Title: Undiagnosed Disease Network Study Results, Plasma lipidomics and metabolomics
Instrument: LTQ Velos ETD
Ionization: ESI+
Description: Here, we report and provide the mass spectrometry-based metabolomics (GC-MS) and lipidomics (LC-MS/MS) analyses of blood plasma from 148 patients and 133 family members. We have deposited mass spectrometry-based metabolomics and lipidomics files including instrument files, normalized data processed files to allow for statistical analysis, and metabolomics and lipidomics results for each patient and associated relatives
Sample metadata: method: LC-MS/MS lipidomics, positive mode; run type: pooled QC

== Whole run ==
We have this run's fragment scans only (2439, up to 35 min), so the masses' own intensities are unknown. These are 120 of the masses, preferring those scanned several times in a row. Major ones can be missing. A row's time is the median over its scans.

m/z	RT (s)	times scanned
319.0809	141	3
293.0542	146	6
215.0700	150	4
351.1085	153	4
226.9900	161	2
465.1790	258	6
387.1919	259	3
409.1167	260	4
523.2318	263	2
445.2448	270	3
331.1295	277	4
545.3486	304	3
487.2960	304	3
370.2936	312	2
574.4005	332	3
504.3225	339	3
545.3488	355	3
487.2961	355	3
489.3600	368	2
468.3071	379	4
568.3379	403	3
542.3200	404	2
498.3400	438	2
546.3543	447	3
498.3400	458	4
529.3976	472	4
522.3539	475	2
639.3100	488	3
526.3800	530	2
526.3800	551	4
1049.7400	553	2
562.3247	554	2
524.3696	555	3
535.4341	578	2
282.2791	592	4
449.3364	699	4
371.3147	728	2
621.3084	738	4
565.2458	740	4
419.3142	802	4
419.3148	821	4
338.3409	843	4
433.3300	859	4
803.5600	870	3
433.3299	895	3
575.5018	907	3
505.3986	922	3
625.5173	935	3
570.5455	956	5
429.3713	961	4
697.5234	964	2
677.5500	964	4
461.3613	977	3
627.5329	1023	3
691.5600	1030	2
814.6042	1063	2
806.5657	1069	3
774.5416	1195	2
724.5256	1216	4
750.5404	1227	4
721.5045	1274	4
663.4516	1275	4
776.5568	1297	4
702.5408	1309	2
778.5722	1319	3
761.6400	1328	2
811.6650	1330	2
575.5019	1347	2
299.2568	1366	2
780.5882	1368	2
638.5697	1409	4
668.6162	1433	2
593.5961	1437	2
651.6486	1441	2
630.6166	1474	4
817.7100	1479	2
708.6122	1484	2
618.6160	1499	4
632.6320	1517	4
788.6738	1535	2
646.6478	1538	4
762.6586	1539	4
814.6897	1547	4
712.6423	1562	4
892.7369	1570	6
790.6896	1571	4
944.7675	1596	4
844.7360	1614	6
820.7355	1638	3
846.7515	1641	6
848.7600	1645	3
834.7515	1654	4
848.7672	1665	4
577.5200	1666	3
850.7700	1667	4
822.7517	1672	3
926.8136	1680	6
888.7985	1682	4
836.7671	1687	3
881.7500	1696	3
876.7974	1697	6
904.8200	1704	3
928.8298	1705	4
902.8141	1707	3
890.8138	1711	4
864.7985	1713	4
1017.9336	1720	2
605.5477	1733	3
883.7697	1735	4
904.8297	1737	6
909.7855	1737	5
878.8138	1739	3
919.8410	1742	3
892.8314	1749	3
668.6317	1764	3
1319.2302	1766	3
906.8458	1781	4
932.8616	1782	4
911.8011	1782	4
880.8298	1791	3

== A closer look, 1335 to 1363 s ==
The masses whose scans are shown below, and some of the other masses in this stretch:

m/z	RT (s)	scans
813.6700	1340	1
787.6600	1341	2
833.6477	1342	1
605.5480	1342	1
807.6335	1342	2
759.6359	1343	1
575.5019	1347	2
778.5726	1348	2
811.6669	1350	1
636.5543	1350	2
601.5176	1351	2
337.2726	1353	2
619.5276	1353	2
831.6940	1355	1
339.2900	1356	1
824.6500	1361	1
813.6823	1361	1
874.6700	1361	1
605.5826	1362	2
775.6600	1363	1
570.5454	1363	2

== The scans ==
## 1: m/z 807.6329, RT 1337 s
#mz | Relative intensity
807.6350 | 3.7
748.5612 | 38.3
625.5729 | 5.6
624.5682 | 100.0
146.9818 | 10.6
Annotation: A weak lead: SM 40:2;O2, C45H89N2O6P, [M+Na]+. Estimated probability 0.51.

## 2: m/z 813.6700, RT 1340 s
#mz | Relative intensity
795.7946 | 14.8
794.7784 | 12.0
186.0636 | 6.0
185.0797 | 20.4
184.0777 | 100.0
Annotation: Tentative composition C47H92N2O6P+. What was isolated is the M+2 isotope of that ion.

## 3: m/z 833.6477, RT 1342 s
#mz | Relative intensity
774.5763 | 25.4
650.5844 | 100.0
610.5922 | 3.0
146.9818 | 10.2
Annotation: Ion C47H91N2NaO6P+, likely [M+Na]+ of C47H91N2O6P; structure open. Estimated probability 0.99. Likely class: Sphingolipids.

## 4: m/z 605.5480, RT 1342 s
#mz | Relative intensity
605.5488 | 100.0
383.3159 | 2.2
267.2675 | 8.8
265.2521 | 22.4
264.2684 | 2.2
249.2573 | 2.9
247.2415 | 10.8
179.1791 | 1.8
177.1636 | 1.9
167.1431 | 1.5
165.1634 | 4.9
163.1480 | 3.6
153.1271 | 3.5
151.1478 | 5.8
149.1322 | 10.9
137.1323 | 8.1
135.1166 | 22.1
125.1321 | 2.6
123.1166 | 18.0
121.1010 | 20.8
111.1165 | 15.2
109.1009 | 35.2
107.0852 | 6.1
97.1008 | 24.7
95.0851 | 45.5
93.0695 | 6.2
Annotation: Ion C39H73O4+, likely [M+H-H2O]+ of C39H74O5; structure open. Estimated probability 0.95. Likely class: Glycerolipids.

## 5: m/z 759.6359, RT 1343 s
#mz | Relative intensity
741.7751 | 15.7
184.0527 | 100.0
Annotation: Tentative composition C43H88N2O6P+. A better scan would help confirm this. Estimated probability 0.75.

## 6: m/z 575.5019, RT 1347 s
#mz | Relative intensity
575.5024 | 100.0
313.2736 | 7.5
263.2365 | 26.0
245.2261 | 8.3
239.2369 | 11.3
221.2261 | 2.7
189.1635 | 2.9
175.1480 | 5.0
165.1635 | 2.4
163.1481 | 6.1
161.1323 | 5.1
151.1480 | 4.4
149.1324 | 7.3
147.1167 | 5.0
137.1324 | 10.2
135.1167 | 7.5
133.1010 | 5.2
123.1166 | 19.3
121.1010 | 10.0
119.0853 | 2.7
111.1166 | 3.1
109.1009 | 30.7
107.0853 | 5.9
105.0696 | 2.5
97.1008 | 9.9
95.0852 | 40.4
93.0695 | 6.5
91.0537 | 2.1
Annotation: The ion is C37H67O4+. Estimated probability 0.99. Likely class: Glycerolipids.

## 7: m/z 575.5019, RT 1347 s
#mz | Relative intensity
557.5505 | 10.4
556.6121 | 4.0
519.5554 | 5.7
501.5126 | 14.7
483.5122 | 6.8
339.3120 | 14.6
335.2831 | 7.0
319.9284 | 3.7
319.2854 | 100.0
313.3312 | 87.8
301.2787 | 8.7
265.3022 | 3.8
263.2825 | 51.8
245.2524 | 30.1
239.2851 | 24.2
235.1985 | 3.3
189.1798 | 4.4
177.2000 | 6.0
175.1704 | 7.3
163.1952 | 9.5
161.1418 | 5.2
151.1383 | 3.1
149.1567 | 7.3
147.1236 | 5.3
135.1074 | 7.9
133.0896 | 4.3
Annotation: The ion is C37H67O4+. A better scan would help confirm this.

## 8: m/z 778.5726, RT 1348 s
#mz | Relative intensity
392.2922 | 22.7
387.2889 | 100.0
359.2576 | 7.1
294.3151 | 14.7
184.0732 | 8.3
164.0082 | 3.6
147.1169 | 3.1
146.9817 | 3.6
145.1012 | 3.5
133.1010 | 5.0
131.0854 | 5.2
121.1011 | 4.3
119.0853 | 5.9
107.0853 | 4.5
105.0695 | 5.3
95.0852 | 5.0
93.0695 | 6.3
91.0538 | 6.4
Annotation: The ion is C45H81NO7P+. Estimated probability 1.00. Likely class: Glycerophospholipids.

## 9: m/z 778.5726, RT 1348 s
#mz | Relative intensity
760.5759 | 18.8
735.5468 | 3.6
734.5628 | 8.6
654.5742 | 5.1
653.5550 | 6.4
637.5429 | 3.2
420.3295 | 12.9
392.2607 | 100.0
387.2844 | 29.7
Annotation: Tentative composition C45H81NO7P+. Estimated probability 0.80.

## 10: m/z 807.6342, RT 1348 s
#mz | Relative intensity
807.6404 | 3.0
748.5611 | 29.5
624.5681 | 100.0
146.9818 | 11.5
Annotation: A weak lead: SM 40:2;O2, C45H89N2O6P, [M+Na]+. Estimated probability 0.51.

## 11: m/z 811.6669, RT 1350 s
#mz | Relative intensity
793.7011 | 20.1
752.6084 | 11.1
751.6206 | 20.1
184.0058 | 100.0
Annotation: Tentative composition C47H92N2O6P+. A better scan would help confirm this.

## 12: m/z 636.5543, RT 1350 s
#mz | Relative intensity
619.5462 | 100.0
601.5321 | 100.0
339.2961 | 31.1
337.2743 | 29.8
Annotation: Tentative composition C39H74NO5+. Much of the strong signal is not assigned to this ion.

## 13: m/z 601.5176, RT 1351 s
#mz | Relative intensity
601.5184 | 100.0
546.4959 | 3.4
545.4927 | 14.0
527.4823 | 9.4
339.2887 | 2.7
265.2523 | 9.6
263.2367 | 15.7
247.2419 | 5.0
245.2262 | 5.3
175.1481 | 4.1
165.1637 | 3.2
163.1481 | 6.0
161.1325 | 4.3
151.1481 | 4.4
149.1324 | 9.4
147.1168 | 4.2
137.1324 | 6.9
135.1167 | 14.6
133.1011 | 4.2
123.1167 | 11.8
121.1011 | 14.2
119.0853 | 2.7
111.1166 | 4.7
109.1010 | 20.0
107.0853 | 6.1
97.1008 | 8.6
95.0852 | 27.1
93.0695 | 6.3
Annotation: Tentative composition C39H69O4+. Estimated probability 0.85.

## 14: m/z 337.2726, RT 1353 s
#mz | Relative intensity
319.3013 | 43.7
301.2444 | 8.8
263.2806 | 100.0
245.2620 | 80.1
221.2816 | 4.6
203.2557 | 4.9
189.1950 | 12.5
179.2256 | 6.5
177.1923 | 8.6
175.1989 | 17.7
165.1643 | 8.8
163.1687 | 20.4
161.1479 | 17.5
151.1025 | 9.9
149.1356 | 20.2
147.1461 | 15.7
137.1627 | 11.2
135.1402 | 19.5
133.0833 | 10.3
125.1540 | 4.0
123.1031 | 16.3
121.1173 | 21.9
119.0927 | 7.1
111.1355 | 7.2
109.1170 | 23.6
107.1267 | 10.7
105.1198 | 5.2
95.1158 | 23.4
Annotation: Tentative composition C21H37O3+.

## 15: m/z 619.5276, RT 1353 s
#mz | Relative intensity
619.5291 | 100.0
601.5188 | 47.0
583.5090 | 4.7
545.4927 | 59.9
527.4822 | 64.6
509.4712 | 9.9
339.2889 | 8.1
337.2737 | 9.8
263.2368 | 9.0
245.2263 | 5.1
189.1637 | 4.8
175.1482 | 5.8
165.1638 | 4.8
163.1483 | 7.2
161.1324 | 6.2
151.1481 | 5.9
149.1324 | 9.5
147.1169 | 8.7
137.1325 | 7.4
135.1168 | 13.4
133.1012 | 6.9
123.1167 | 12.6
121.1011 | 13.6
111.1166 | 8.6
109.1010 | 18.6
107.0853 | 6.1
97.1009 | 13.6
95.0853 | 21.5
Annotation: Tentative composition C39H71O5+.

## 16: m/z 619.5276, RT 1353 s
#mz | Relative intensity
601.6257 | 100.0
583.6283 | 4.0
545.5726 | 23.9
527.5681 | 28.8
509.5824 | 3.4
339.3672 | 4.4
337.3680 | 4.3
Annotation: Tentative composition C39H71O5+. A better scan would help confirm this. Much of the strong signal is not assigned to this ion.

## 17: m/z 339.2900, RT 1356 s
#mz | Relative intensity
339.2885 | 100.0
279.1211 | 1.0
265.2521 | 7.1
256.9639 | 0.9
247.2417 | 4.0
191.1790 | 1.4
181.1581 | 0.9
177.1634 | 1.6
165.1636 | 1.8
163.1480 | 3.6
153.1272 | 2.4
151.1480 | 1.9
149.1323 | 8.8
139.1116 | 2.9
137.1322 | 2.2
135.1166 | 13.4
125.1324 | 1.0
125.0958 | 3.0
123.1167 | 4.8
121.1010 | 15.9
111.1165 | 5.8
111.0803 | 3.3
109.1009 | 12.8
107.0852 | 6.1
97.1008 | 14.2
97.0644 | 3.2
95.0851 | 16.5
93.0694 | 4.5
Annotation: Ion C21H39O3+, likely [M+H-H2O]+ of C21H40O4; structure open. Estimated probability 0.84.

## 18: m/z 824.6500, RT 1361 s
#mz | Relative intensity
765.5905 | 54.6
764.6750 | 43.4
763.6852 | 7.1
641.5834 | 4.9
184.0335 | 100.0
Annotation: Tentative composition C48H91NO7P+. Much of the strong signal is not assigned to this ion.

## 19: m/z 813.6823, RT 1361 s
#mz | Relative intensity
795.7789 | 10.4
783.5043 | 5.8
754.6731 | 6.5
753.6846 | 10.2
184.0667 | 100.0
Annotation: Tentative composition C47H94N2O6P+. Much of the strong signal is not assigned to this ion.

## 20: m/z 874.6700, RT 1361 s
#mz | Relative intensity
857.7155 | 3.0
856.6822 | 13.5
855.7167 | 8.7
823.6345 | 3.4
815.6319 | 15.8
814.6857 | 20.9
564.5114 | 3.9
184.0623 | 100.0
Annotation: Tentative composition C52H93NO7P+. A better scan would help confirm this.

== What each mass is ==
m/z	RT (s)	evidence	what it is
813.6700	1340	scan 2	perhaps an isotope peak of C47H92N2O6P+
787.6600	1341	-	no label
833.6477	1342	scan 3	probably C47H91N2O6P [M+Na]+
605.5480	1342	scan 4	probably C39H74O5 [M+H-H2O]+
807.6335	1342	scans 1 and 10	tentatively SM 40:2;O2, C45H89N2O6P [M+Na]+
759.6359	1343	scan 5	tentatively C43H88N2O6P+
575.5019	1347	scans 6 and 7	C37H67O4+
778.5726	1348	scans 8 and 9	C45H81NO7P+
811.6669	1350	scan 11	tentatively C47H92N2O6P+
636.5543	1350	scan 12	tentatively C39H74NO5+ (the spectrum may be mixed)
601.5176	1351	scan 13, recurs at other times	tentatively C39H69O4+ (perhaps background, or a peak's tail)
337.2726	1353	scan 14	tentatively C21H37O3+
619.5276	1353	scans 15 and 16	tentatively C39H71O5+
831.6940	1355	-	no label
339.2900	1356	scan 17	probably C21H40O4 [M+H-H2O]+
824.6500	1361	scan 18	tentatively C48H91NO7P+ (the spectrum may be mixed)
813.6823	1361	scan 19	tentatively C47H94N2O6P+ (the spectrum may be mixed)
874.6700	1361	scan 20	tentatively C52H93NO7P+
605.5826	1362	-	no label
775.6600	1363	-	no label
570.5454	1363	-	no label